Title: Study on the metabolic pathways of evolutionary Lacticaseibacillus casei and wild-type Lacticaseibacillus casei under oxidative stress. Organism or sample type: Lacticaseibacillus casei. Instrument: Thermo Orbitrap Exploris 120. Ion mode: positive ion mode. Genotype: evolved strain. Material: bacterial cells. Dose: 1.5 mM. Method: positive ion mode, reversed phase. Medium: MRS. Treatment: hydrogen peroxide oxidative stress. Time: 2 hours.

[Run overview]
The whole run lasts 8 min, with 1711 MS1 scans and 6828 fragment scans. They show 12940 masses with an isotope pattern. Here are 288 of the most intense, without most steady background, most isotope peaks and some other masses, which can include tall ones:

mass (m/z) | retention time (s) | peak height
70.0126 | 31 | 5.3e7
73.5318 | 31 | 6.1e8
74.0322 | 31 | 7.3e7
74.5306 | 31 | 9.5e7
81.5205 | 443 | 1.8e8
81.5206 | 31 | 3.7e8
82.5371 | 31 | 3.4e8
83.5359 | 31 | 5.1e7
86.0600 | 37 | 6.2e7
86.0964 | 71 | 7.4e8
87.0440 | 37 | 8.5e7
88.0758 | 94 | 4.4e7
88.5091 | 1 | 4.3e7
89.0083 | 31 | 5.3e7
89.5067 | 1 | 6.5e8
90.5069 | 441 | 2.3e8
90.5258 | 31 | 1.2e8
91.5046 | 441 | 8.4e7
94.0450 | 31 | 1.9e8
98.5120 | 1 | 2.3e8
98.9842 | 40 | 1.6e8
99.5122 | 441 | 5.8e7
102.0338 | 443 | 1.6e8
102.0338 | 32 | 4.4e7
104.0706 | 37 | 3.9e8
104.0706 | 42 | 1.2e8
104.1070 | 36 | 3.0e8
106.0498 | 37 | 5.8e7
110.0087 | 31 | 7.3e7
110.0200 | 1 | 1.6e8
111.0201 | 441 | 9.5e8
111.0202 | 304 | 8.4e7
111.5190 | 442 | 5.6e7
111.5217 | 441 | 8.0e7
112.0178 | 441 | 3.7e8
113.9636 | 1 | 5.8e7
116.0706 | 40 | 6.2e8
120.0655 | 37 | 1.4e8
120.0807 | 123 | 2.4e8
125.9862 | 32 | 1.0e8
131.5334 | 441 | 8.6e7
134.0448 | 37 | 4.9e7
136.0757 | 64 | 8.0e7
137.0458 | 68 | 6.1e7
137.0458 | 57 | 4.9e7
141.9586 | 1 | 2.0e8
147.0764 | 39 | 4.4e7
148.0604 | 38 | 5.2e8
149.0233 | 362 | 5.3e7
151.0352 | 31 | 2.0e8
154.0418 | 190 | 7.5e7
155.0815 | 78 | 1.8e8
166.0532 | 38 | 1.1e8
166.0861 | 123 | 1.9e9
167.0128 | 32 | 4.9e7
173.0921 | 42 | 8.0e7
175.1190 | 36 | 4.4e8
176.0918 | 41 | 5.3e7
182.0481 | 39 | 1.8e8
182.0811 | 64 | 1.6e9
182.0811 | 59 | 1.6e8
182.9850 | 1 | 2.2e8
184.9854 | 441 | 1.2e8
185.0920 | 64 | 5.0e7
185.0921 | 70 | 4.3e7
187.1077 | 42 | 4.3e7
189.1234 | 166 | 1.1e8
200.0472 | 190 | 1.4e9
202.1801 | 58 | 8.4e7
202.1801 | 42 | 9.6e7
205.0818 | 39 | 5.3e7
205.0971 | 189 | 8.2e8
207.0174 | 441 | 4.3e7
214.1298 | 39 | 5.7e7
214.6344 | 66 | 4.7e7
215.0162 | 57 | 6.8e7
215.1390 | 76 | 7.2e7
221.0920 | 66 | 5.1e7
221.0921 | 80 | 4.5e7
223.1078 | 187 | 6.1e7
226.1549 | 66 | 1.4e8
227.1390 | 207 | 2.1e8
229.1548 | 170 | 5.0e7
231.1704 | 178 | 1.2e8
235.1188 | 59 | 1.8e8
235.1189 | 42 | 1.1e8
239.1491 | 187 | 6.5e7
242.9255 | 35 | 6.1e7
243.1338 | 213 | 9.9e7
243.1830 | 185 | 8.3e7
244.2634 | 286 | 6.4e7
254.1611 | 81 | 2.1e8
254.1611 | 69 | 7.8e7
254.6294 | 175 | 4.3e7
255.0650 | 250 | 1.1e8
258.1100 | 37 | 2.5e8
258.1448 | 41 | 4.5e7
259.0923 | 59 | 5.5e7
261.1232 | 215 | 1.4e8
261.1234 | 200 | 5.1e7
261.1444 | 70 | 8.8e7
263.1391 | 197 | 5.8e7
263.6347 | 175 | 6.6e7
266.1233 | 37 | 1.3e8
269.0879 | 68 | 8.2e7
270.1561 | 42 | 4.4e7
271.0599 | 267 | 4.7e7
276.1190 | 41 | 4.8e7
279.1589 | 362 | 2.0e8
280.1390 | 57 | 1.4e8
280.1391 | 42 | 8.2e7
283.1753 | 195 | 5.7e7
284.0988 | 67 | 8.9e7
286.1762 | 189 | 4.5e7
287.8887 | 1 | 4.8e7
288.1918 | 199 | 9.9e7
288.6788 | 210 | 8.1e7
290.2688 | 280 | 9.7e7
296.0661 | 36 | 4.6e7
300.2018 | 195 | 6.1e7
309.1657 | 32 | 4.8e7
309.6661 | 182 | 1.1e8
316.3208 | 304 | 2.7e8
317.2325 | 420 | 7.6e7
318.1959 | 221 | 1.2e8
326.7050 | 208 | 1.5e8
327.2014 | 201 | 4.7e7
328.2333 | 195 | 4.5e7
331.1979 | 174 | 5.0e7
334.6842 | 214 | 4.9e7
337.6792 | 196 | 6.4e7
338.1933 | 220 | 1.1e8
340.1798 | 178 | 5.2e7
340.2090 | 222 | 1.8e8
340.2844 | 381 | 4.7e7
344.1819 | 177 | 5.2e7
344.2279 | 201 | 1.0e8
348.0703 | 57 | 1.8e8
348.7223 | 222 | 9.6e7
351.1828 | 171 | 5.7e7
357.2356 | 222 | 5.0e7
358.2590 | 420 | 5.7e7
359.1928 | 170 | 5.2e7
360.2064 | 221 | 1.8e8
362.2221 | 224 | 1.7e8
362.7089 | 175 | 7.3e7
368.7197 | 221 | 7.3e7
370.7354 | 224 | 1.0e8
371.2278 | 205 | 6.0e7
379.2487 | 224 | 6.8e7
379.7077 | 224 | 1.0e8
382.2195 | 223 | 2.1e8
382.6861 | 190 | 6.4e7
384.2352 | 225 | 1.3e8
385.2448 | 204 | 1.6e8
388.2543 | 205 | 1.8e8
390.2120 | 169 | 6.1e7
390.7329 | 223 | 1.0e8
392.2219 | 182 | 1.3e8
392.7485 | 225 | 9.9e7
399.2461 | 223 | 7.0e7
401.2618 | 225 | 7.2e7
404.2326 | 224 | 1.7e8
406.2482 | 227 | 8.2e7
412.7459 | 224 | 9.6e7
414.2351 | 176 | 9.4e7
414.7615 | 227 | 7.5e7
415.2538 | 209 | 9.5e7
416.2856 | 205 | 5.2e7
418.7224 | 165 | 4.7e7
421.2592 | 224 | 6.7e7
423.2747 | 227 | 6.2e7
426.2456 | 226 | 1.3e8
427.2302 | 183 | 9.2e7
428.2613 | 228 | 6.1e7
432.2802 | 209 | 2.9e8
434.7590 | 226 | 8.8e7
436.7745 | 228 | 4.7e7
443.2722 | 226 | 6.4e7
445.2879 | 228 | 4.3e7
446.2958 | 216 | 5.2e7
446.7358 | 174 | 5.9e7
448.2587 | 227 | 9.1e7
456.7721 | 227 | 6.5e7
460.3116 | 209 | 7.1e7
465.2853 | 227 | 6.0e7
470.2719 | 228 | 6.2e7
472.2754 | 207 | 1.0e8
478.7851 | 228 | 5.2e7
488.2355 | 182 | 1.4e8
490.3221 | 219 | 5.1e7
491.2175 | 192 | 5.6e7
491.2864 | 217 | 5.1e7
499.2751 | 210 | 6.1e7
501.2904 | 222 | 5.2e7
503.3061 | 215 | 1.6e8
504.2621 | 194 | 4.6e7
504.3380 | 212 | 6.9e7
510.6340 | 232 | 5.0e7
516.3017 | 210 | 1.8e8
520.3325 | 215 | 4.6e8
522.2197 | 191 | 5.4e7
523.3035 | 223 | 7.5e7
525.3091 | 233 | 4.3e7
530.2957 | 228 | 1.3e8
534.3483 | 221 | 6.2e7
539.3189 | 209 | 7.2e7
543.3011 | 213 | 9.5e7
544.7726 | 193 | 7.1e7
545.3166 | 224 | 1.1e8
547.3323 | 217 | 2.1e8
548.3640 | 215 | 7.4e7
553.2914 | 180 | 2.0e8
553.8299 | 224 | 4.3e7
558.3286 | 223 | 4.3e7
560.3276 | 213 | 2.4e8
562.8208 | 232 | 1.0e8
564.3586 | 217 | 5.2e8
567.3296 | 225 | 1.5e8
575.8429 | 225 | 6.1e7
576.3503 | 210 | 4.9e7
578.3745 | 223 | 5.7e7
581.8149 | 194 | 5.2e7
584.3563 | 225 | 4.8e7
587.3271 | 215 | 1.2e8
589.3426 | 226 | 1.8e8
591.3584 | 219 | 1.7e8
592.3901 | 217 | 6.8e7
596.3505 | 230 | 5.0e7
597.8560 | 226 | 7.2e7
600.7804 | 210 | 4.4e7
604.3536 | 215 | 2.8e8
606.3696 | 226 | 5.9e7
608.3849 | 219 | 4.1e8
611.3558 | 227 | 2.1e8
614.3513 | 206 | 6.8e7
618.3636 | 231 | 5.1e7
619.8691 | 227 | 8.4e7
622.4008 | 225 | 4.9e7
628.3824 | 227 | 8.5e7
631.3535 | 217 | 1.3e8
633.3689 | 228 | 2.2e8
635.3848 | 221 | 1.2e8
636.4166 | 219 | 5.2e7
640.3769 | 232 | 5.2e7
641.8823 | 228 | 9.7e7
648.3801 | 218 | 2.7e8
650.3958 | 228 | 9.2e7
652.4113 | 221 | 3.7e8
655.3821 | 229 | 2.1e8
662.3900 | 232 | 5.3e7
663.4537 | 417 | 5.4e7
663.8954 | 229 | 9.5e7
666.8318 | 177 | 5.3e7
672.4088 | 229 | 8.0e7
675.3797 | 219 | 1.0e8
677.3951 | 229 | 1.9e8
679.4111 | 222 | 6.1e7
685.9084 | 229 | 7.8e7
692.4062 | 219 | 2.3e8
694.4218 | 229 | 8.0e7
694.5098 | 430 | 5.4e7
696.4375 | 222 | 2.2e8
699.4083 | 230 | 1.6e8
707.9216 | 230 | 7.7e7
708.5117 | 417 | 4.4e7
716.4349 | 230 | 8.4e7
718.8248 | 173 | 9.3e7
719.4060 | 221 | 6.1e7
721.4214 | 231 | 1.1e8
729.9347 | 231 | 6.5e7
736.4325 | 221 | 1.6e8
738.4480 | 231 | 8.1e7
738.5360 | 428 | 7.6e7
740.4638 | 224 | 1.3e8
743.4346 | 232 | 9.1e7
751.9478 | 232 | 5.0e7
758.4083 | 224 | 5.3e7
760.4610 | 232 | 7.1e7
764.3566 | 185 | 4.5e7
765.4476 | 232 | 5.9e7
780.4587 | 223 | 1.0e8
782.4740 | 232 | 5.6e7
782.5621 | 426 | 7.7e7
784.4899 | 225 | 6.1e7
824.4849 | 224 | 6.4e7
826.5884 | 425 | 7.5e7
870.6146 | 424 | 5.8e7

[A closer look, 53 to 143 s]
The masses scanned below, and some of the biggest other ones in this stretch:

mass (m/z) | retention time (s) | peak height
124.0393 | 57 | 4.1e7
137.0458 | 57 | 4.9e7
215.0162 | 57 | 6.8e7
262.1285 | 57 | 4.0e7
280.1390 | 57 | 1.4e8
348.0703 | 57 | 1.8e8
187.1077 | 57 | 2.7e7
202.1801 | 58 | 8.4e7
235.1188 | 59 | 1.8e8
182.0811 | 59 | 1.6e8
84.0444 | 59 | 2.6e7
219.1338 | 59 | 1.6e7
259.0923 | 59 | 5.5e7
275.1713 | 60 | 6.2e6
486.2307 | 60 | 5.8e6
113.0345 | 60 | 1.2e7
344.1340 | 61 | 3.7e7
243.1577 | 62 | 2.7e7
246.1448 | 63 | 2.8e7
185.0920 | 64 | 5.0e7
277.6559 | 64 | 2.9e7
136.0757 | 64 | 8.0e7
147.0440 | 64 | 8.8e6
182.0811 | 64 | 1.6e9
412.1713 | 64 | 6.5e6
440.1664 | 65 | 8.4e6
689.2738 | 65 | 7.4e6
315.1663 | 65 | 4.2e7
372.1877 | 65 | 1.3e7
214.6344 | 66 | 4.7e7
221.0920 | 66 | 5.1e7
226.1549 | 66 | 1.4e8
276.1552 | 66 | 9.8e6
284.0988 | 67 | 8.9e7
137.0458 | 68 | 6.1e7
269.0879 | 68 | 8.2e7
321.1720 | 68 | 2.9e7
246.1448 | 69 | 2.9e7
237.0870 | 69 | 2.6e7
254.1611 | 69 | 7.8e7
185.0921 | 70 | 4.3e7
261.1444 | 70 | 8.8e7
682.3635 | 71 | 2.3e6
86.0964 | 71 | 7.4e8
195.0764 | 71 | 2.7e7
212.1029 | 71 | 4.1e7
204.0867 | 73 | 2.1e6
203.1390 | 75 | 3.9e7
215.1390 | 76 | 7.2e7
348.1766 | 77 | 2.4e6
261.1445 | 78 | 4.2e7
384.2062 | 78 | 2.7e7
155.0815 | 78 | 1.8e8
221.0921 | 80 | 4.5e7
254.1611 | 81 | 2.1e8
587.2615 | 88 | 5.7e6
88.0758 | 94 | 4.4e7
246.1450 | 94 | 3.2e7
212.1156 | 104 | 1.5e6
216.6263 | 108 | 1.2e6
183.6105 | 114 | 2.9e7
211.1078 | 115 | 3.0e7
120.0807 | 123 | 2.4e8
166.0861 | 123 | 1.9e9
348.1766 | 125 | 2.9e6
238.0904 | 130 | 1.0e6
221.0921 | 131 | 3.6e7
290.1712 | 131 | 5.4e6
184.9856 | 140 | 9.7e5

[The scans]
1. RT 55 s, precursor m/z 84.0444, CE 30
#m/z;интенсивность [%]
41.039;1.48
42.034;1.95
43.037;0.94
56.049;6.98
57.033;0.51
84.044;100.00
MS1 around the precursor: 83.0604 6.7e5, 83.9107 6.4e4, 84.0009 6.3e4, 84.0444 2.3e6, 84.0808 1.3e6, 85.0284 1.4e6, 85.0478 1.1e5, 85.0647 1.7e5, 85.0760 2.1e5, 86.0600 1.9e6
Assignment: Composition C4H6NO+; not identified further.
Fragment ions:
- m/z 84.044 C4H6NO+ (precursor)
- m/z 57.033 C3H5O+
- m/z 56.049 C3H6N+
- m/z 42.034 C2H4N+
- m/z 41.039 C3H5+

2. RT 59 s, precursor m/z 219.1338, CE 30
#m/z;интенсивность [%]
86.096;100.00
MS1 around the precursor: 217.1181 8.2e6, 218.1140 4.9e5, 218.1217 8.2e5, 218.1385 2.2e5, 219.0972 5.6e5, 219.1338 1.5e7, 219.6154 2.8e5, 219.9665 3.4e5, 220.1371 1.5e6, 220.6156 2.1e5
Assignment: Ion C9H19N2O4+, likely [M+H]+ of C9H18N2O4; structure open. Class: Carboxylic acids and derivatives.
Chance of each structure for C9H18N2O4 [M+H]+:
- isoleucylserine, CCC(C)C(N)C(=O)NC(CO)C(=O)O: 0.19
- something else: 0.81
Fragment ions:
- m/z 86.096 C5H12N+

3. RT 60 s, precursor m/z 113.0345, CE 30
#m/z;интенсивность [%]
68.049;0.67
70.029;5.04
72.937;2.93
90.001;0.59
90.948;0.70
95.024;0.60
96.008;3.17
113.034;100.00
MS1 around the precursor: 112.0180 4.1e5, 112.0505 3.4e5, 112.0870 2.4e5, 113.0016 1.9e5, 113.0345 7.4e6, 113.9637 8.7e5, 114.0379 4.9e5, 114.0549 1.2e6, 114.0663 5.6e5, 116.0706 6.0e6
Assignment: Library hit: Uracil; C4H4N2O2; [M+H]+; O=c1cc[nH]c(=O)[nH]1. A positional isomer or stereoisomer could give the same spectrum.
Fragment ions:
- m/z 113.034 C4H5N2O2+ (precursor)
- m/z 96.008 C4H2NO2+
- m/z 95.024 C4H3N2O+
- m/z 70.029 C3H4NO+

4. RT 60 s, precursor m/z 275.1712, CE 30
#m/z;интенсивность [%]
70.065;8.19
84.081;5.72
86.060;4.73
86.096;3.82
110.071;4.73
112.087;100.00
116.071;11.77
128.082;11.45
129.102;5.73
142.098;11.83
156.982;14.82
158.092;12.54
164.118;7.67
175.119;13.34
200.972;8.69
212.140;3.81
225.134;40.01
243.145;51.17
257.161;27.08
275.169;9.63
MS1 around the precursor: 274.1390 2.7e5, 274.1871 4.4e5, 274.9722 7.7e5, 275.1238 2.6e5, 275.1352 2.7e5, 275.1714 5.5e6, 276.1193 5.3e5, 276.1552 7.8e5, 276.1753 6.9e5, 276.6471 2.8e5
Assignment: Ion C11H23N4O4+, likely [M+H]+ of C11H22N4O4; structure open. Class: Carboxylic acids and derivatives.
Fragment ions:
- m/z 275.169 C11H23N4O4+ (precursor)
- m/z 257.161 C11H21N4O3+
- m/z 243.145 C10H19N4O3+
- m/z 225.134 C10H17N4O2+
- m/z 175.119 C6H15N4O2+
- m/z 164.118 C9H14N3+
- m/z 158.092 C6H12N3O2+
- m/z 142.098 C6H12N3O+
- m/z 129.102 C6H13N2O+
- m/z 128.082 C5H10N3O+
- m/z 116.071 C5H10NO2+
- m/z 112.087 C5H10N3+
- m/z 110.071 C5H8N3+
- m/z 86.060 C4H8NO+
- m/z 84.081 C5H10N+
- m/z 70.065 C4H8N+

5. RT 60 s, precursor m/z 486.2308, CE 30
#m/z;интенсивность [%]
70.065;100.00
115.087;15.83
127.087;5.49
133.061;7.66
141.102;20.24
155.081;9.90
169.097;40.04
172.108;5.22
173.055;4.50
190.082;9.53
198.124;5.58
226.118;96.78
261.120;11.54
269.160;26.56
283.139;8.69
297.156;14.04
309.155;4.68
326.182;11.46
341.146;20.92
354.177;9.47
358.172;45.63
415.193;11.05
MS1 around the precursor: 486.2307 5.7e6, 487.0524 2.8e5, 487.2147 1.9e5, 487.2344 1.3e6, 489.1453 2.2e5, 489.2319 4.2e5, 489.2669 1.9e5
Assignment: Ion C19H32N7O8+, likely [M+H]+ of C19H31N7O8; structure open. Class: Polypeptides.
Chance of each structure for C19H31N7O8 [M+H]+:
- CC(N)C(=O)NCC(=O)N1CCCC1C(=O)NC(C)C(=O)NCC(=O)NC(CC(N)=O)C(=O)O (in silico): 0.11
- something else: 0.89
Fragment ions:
- m/z 415.193 C16H27N6O7+
- m/z 358.172 C14H24N5O6+
- m/z 354.177 C15H24N5O5+
- m/z 341.146 C14H21N4O6+
- m/z 326.182 C14H24N5O4+
- m/z 309.155 C14H21N4O4+
- m/z 297.156 C13H21N4O4+
- m/z 269.160 C12H21N4O3+
- m/z 261.120 C9H17N4O5+
- m/z 226.118 C10H16N3O3+
- m/z 198.124 C9H16N3O2+
- m/z 190.082 C6H12N3O4+
- m/z 173.055 C6H9N2O4+
- m/z 172.108 C7H14N3O2+
- m/z 169.097 C8H13N2O2+
- m/z 155.081 C7H11N2O2+
- m/z 141.102 C7H13N2O+
- m/z 133.061 C4H9N2O3+
- m/z 127.087 C6H11N2O+
- m/z 115.087 C5H11N2O+
- m/z 70.065 C4H8N+

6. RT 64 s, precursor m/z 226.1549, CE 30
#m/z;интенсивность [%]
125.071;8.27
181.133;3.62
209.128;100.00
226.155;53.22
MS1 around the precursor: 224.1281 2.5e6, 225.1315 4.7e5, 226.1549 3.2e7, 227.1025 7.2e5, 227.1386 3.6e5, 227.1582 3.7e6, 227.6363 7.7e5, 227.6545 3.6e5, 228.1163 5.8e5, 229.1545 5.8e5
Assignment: Composition C11H20N3O2+; not identified further. Class: Carboxylic acids and derivatives.
Fragment ions:
- m/z 226.155 C11H20N3O2+ (precursor)
- m/z 209.128 C11H17N2O2+
- m/z 125.071 C6H9N2O+

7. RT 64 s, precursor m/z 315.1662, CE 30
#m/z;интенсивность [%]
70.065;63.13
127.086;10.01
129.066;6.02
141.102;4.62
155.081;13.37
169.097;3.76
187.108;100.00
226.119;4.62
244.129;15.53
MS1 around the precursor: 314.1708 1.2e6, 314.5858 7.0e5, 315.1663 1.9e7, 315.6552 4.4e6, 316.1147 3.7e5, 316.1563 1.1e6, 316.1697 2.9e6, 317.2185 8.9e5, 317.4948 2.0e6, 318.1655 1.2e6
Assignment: Ion C13H23N4O5+, likely [M+H]+ of C13H22N4O5; structure open. Class: Polypeptides.
Chance of each structure for C13H22N4O5 [M+H]+:
- CC(N)C(=O)NCC(=O)N1CCCC1C(=O)NC(C)C(=O)O (in silico): 0.21
- something else: 0.79
Fragment ions:
- m/z 244.129 C10H18N3O4+
- m/z 226.119 C10H16N3O3+
- m/z 187.108 C8H15N2O3+
- m/z 155.081 C7H11N2O2+
- m/z 141.102 C7H13N2O+
- m/z 129.066 C5H9N2O2+
- m/z 127.086 C6H11N2O+
- m/z 70.065 C4H8N+

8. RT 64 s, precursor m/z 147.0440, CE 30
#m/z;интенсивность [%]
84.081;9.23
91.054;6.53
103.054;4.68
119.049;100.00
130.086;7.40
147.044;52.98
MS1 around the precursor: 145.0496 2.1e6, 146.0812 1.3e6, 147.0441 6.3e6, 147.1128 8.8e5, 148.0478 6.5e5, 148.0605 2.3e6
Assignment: Composition C9H7O2+; not identified further. Possibly formed in the source.
Fragment ions:
- m/z 147.044 C9H7O2+ (precursor)
- m/z 119.049 C8H7O+
- m/z 103.054 C8H7+
- m/z 91.054 C7H7+

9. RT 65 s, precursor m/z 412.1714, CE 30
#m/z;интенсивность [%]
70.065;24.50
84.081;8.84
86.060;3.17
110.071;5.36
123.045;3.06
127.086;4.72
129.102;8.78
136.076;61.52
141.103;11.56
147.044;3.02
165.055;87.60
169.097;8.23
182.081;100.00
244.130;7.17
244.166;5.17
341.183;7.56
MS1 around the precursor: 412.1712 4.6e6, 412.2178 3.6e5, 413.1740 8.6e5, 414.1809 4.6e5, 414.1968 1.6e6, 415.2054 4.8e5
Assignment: Ion C18H26N3O8+, likely [M+H]+ of C18H25N3O8; structure open.
Fragment ions:
- m/z 244.166 C11H22N3O3+
- m/z 244.130 C10H18N3O4+
- m/z 182.081 C9H12NO3+
- m/z 169.097 C8H13N2O2+
- m/z 165.055 C9H9O3+
- m/z 141.103 C7H13N2O+
- m/z 136.076 C8H10NO+
- m/z 129.102 C6H13N2O+
- m/z 127.086 C6H11N2O+
- m/z 110.071 C5H8N3+
- m/z 84.081 C5H10N+
- m/z 70.065 C4H8N+

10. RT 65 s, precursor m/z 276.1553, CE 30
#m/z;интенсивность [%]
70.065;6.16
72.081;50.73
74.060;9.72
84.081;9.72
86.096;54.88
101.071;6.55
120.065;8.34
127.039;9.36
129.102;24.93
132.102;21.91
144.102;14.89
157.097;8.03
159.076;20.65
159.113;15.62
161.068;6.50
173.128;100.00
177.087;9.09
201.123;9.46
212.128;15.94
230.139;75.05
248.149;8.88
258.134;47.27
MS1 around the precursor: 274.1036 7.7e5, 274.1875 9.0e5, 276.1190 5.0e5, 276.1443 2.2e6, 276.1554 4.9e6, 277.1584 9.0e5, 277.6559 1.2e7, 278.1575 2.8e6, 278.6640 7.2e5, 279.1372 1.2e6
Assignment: Ion C11H22N3O5+, likely [M+H]+ of C11H21N3O5; structure open.
Fragment ions:
- m/z 201.123 C9H17N2O3+
- m/z 177.087 C6H13N2O4+
- m/z 173.128 C8H17N2O2+
- m/z 159.113 C7H15N2O2+
- m/z 159.076 C6H11N2O3+
- m/z 157.097 C7H13N2O2+
- m/z 144.102 C7H14NO2+
- m/z 132.102 C6H14NO2+
- m/z 129.102 C6H13N2O+
- m/z 127.039 C6H7O3+
- m/z 120.065 C4H10NO3+
- m/z 101.071 C4H9N2O+
- m/z 86.096 C5H12N+
- m/z 84.081 C5H10N+
- m/z 74.060 C3H8NO+
- m/z 72.081 C4H10N+
- m/z 70.065 C4H8N+

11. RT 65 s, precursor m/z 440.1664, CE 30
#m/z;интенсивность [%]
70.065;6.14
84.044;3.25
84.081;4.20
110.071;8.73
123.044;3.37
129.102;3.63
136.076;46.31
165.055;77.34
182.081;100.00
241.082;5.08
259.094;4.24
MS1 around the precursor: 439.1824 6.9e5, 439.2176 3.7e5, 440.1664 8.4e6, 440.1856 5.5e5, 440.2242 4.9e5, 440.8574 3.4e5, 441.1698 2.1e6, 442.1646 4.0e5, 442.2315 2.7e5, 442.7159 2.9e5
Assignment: Ion C19H26N3O9+, likely [M+H]+ of C19H25N3O9; structure open. Class: Carboxylic acids and derivatives.
Chance of each structure for C19H25N3O9 [M+H]+:
- NC(CCC(=O)NC(CCC(=O)NC(Cc1ccc(O)cc1)C(=O)O)C(=O)O)C(=O)O (in silico): 0.15
- NC(CCC(=O)NC(CCC(=O)O)C(=O)NC(Cc1ccc(O)cc1)C(=O)O)C(=O)O (in silico): 0.03
- something else: 0.82
Fragment ions:
- m/z 241.082 C10H13N2O5+
- m/z 182.081 C9H12NO3+
- m/z 165.055 C9H9O3+
- m/z 136.076 C8H10NO+
- m/z 110.071 C5H8N3+
- m/z 84.081 C5H10N+
- m/z 70.065 C4H8N+

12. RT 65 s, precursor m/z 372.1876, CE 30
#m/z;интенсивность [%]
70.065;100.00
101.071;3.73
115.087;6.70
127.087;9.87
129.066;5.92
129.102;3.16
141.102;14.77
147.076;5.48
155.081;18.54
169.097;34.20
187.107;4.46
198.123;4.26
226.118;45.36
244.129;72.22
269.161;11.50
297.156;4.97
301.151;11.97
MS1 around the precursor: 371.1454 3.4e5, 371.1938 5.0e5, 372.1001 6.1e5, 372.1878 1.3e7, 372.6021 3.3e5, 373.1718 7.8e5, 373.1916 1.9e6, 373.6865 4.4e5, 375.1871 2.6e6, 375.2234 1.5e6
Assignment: Ion C15H26N5O6+, likely [M+H]+ of C15H25N5O6; structure open. Class: Polypeptides.
Chance of each structure for C15H25N5O6 [M+H]+:
- CC(N)C(=O)NCC(=O)N1CCCC1C(=O)NC(C)C(=O)NCC(=O)O (in silico): 0.21
- something else: 0.79
Fragment ions:
- m/z 301.151 C12H21N4O5+
- m/z 297.156 C13H21N4O4+
- m/z 269.161 C12H21N4O3+
- m/z 244.129 C10H18N3O4+
- m/z 226.118 C10H16N3O3+
- m/z 198.123 C9H16N3O2+
- m/z 187.107 C8H15N2O3+
- m/z 169.097 C8H13N2O2+
- m/z 155.081 C7H11N2O2+
- m/z 147.076 C5H11N2O3+
- m/z 141.102 C7H13N2O+
- m/z 129.066 C5H9N2O2+
- m/z 127.087 C6H11N2O+
- m/z 115.087 C5H11N2O+
- m/z 70.065 C4H8N+

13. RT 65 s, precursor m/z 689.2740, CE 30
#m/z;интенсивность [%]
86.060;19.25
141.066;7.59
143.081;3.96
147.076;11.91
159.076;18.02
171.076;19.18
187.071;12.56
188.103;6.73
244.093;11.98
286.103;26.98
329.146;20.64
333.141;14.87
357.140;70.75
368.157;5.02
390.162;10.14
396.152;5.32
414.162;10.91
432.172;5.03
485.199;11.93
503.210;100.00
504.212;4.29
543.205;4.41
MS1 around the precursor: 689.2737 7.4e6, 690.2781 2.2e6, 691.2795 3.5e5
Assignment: Ion C26H41N8O14+, likely [M+H]+ of C26H40N8O14; structure open.
Fragment ions:
- m/z 543.205 C21H31N6O11+
- m/z 503.210 C19H31N6O10+
- m/z 485.199 C19H29N6O9+
- m/z 432.172 C16H26N5O9+
- m/z 414.162 C16H24N5O8+
- m/z 396.152 C16H22N5O7+
- m/z 390.162 C14H24N5O8+
- m/z 368.157 C15H22N5O6+
- m/z 357.140 C14H21N4O7+
- m/z 333.141 C12H21N4O7+
- m/z 329.146 C13H21N4O6+
- m/z 286.103 C11H16N3O6+
- m/z 244.093 C9H14N3O5+
- m/z 188.103 C7H14N3O3+
- m/z 187.071 C7H11N2O4+
- m/z 171.076 C7H11N2O3+
- m/z 159.076 C6H11N2O3+
- m/z 147.076 C5H11N2O3+
- m/z 141.066 C6H9N2O2+
- m/z 86.060 C4H8NO+

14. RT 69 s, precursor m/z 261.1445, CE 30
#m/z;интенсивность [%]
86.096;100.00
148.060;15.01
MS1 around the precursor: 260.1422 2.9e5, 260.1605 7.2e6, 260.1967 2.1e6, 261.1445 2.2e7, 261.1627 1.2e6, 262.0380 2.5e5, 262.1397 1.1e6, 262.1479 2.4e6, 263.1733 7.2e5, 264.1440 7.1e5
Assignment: [M+H]+ of C11H20N2O5; a weak lead is 2-[[(2S)-2-aminohexanoyl]amino]pentanedioic acid, CCCCC(N)C(=O)NC(CCC(=O)O)C(=O)O or something close to it.
Fragment ions:
- m/z 148.060 C5H10NO4+
- m/z 86.096 C5H12N+

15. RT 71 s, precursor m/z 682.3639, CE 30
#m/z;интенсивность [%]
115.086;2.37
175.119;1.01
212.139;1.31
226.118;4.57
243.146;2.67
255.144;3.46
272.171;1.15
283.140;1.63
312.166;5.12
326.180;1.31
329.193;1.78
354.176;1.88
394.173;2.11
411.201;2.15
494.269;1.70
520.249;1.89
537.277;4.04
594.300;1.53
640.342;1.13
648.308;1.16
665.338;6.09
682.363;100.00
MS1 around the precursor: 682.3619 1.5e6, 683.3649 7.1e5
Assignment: Tentative composition C28H48N11O9+. Another ion of the same compound would help confirm this.
Fragment ions:
- m/z 682.363 C28H48N11O9+ (precursor)
- m/z 640.342 C27H46N9O9+
- m/z 594.300 C25H40N9O8+
- m/z 537.277 C23H37N8O7+
- m/z 520.249 C18H34N9O9+
- m/z 411.201 C20H25N7O3+•
- m/z 329.193 C13H25N6O4+
- m/z 326.180 C13H28NO8+
- m/z 312.166 C13H22N5O4+
- m/z 272.171 C11H22N5O3+
- m/z 243.146 C10H19N4O3+
- m/z 226.118 C10H16N3O3+
- m/z 212.139 C10H18N3O2+
- m/z 175.119 C6H15N4O2+
- m/z 115.086 C5H11N2O+

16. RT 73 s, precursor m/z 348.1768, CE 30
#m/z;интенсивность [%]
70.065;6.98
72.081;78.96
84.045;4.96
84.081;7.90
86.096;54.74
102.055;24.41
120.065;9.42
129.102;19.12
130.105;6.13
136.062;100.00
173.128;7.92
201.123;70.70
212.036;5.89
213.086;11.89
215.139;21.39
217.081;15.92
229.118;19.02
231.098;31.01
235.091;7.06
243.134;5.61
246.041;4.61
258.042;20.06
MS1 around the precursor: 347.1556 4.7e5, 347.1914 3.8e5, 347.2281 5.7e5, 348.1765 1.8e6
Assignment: Ion C14H26N3O7+, likely [M+H]+ of C14H25N3O7; structure open. Class: Polypeptides.
Fragment ions:
- m/z 243.134 C11H19N2O4+
- m/z 235.091 C8H15N2O6+
- m/z 231.098 C9H15N2O5+
- m/z 229.118 C10H17N2O4+
- m/z 217.081 C8H13N2O5+
- m/z 215.139 C10H19N2O3+
- m/z 213.086 C9H13N2O4+
- m/z 201.123 C9H17N2O3+
- m/z 173.128 C8H17N2O2+
- m/z 129.102 C6H13N2O+
- m/z 120.065 C4H10NO3+
- m/z 102.055 C4H8NO2+
- m/z 86.096 C5H12N+
- m/z 84.081 C5H10N+
- m/z 84.045 C4H6NO+
- m/z 72.081 C4H10N+
- m/z 70.065 C4H8N+

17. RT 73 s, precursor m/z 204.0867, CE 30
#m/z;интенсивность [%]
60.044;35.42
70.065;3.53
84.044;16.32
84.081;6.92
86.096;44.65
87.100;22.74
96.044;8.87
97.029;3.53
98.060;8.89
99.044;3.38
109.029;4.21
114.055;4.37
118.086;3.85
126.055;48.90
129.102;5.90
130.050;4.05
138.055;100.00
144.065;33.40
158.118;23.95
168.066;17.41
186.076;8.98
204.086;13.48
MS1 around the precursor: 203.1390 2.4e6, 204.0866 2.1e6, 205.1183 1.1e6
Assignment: [M+H-H2O]+ of C8H15NO6; a weak lead is N-acetylglucosamine, CC(=O)NC1C(O)OC(CO)C(O)C1O or something close to it.
Chance of each structure for C8H15NO6 [M+H-H2O]+:
- N-acetylglucosamine, CC(=O)NC1C(O)OC(CO)C(O)C1O: 0.17
- N-Acetyl-D-Mannosamine, CC(=O)NC(C=O)C(O)C(O)C(O)CO: 0.05
- CC(=O)NC1C(O)C(O)OC(CO)C1O: 0.04
- something else: 0.74
Fragment ions:
- m/z 204.086 C8H14NO5+ (precursor)
- m/z 186.076 C8H12NO4+
- m/z 168.066 C8H10NO3+
- m/z 144.065 C6H10NO3+
- m/z 138.055 C7H8NO2+
- m/z 130.050 C5H8NO3+
- m/z 126.055 C6H8NO2+
- m/z 114.055 C5H8NO2+
- m/z 109.029 C6H5O2+
- m/z 98.060 C5H8NO+
- m/z 96.044 C5H6NO+
- m/z 86.096 C5H12N+
- m/z 84.081 C5H10N+
- m/z 84.044 C4H6NO+
- m/z 60.044 C2H6NO+

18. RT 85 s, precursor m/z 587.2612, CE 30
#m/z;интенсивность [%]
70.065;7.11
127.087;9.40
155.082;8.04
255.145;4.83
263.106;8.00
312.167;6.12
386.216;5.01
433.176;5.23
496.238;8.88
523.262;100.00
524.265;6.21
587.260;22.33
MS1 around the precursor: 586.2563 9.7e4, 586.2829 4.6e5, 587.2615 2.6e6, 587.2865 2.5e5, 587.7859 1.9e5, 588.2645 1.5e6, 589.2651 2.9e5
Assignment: Fragments with one fitting formula: 155.082 C7H11N2O2+, 127.087 C6H11N2O+, 70.065 C4H8N+.

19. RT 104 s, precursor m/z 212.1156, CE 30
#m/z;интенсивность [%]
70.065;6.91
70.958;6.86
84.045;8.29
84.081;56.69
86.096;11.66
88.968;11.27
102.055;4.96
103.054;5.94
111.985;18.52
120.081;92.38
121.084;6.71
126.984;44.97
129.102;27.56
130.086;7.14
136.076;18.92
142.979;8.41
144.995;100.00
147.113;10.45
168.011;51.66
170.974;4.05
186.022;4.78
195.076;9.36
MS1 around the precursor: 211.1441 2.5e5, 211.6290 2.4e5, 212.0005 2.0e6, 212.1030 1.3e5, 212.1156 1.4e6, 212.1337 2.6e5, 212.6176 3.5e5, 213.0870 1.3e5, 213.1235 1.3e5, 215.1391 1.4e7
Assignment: Fragments with one fitting formula: 147.113 C6H15N2O2+, 136.076 C8H10NO+, 129.102 C6H13N2O+, 120.081 C8H10N+, 103.054 C8H7+, 86.096 C5H12N+, 84.081 C5H10N+, 70.065 C4H8N+. Possible markers: 136.076 (tyrosine immonium), 120.081 (phenylalanine immonium), 84.081 (lysine or pipecolate immonium). The spectrum may be mixed.

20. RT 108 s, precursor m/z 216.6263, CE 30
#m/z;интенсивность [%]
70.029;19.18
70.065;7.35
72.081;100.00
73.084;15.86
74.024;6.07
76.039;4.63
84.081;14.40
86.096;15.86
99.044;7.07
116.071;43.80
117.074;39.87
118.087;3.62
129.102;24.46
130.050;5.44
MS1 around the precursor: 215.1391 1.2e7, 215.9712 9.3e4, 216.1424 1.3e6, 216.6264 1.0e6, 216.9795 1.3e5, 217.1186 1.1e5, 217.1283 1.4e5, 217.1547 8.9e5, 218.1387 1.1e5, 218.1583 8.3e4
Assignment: Unknown. The spectrum may be mixed.

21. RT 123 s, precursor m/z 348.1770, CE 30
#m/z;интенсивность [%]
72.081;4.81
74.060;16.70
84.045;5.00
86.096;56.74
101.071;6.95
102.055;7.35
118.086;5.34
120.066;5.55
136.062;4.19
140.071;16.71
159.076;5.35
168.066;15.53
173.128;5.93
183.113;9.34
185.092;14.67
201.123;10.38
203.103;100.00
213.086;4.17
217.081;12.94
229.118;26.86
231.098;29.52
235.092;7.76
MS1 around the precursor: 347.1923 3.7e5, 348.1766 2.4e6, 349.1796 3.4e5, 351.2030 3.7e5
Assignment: Ion C14H26N3O7+, likely [M+H]+ of C14H25N3O7; structure open.
Chance of each structure for C14H25N3O7 [M+H]+:
- Thr-Glu-Val, CC(C)C(NC(=O)C(CCC(=O)O)NC(=O)C(N)C(C)O)C(=O)O: 0.16
- Ile-Asp-Thr, CCC(C)C(N)C(=O)NC(CC(=O)O)C(=O)NC(C(=O)O)C(C)O: 0.03
- something else: 0.81
Fragment ions:
- m/z 235.092 C8H15N2O6+
- m/z 231.098 C9H15N2O5+
- m/z 229.118 C10H17N2O4+
- m/z 217.081 C8H13N2O5+
- m/z 213.086 C9H13N2O4+
- m/z 203.103 C8H15N2O4+
- m/z 201.123 C9H17N2O3+
- m/z 185.092 C8H13N2O3+
- m/z 183.113 C9H15N2O2+
- m/z 173.128 C8H17N2O2+
- m/z 168.066 C8H10NO3+
- m/z 159.076 C6H11N2O3+
- m/z 140.071 C7H10NO2+
- m/z 120.066 C4H10NO3+
- m/z 118.086 C5H12NO2+
- m/z 102.055 C4H8NO2+
- m/z 101.071 C4H9N2O+
- m/z 86.096 C5H12N+
- m/z 84.045 C4H6NO+
- m/z 74.060 C3H8NO+
- m/z 72.081 C4H10N+

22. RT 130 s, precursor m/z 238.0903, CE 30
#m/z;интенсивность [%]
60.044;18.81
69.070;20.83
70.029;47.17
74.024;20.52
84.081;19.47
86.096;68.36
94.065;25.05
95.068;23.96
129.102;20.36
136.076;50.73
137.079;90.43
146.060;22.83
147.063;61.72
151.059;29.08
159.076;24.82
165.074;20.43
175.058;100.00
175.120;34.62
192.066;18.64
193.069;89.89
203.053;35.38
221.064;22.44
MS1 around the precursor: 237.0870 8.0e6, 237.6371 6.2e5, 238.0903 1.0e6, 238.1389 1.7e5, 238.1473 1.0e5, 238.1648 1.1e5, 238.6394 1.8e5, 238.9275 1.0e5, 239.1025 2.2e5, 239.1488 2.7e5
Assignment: Composition C11H13N2O4+; not identified further. What was isolated is the M+1 isotope of that ion. The spectrum may be mixed.

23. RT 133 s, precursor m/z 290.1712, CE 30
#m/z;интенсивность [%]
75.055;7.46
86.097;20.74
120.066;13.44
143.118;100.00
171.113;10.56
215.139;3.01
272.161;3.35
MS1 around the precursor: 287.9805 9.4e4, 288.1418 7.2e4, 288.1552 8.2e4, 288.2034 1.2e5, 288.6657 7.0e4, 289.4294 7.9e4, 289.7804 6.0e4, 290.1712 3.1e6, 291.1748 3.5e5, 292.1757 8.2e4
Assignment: Ion C12H24N3O5+, likely [M+H]+ of C12H23N3O5; structure open. This scan alone may not settle the call.
Chance of each structure for C12H23N3O5 [M+H]+:
- Gly-Ile-Thr, CCC(C)C(NC(=O)CN)C(=O)NC(C(=O)O)C(C)O: 0.07
- Gly-Leu-Thr, CC(C)CC(NC(=O)CN)C(=O)NC(C(=O)O)C(C)O: 0.04
- something else: 0.89
Fragment ions:
- m/z 171.113 C8H15N2O2+
- m/z 143.118 C7H15N2O+
- m/z 120.066 C4H10NO3+
- m/z 86.097 C5H12N+
- m/z 75.055 C2H7N2O+

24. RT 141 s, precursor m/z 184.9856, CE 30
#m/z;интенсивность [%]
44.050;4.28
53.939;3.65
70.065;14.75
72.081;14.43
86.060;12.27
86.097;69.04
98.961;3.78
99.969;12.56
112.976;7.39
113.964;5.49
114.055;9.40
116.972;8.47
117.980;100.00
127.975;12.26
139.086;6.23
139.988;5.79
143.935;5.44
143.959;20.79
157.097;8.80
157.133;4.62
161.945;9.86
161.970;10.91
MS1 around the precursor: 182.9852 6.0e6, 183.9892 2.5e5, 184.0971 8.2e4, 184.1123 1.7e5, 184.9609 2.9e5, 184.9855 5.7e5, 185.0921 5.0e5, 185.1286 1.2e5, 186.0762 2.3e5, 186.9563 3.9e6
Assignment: No annotation. The spectrum may be mixed.

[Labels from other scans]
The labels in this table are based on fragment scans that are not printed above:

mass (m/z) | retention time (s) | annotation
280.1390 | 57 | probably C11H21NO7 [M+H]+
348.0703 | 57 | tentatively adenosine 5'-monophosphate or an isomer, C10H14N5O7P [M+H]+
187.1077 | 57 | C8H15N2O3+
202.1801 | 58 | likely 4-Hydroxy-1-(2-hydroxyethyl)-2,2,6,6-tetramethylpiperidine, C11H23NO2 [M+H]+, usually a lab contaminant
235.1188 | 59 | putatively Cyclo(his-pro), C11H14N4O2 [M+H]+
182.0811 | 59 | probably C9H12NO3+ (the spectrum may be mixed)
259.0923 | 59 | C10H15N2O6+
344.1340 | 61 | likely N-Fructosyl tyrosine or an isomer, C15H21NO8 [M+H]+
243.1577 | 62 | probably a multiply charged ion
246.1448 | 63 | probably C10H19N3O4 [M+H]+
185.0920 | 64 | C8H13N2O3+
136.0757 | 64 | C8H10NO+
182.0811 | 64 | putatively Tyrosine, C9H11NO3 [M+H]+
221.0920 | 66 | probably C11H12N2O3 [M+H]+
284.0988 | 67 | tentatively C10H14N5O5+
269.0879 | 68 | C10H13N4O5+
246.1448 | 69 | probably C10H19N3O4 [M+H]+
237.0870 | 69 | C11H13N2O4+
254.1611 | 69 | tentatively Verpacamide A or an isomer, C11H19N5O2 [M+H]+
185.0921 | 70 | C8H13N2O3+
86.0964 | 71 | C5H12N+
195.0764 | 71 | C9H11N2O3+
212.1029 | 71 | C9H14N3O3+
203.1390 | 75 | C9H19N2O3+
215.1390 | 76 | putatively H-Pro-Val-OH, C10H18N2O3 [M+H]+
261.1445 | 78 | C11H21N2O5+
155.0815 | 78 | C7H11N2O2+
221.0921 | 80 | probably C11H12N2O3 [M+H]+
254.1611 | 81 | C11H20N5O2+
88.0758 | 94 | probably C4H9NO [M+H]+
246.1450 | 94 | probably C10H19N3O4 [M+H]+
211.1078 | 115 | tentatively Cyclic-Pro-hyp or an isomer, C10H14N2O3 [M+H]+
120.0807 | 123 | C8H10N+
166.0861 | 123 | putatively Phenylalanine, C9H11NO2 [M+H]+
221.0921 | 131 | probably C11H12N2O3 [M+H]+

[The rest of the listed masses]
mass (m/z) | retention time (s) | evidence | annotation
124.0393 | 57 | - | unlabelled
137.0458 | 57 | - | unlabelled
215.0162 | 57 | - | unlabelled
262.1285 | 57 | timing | probably [M+H-H2O]+ of the molecule that gives 280.1390 (C11H21NO7)
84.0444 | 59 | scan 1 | C4H6NO+
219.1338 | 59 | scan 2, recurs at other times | probably C9H18N2O4 [M+H]+ (perhaps background, or a peak's tail)
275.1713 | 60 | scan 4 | probably C11H22N4O4 [M+H]+
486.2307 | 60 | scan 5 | probably C19H31N7O8 [M+H]+
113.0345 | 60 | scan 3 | putatively Uracil, C4H4N2O2 [M+H]+
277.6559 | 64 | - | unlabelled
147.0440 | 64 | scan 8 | C9H7O2+
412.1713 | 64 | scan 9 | probably C18H25N3O8 [M+H]+
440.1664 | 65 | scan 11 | probably C19H25N3O9 [M+H]+
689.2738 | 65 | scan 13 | probably C26H40N8O14 [M+H]+
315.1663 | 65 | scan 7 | probably C13H22N4O5 [M+H]+
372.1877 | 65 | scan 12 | probably C15H25N5O6 [M+H]+
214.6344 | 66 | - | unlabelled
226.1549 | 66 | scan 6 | C11H20N3O2+
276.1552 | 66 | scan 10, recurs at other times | probably C11H21N3O5 [M+H]+ (perhaps background, or a peak's tail)
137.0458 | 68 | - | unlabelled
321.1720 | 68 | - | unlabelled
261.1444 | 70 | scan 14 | tentatively 2-[[(2S)-2-aminohexanoyl]amino]pentanedioic acid or an isomer, C11H20N2O5 [M+H]+
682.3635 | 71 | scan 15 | tentatively C28H48N11O9+
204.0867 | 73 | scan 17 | tentatively N-acetylglucosamine or an isomer, C8H15NO6 [M+H-H2O]+
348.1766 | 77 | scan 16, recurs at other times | probably C14H25N3O7 [M+H]+ (perhaps background, or a peak's tail)
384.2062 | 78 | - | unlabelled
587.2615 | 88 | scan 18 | unlabelled
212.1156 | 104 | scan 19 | unlabelled
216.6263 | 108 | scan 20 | unlabelled
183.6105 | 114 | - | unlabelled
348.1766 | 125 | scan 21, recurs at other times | probably C14H25N3O7 [M+H]+ (perhaps background, or a peak's tail)
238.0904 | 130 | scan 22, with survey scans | probably an isotope peak of 237.0870
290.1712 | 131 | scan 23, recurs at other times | probably C12H23N3O5 [M+H]+ (perhaps background, or a peak's tail)
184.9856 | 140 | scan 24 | unlabelled

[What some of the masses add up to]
- At 57 s, 2 masses probably come from one molecule, C11H21NO7: 280.1390 [M+H]+ and 262.1285 [M+H-H2O]+.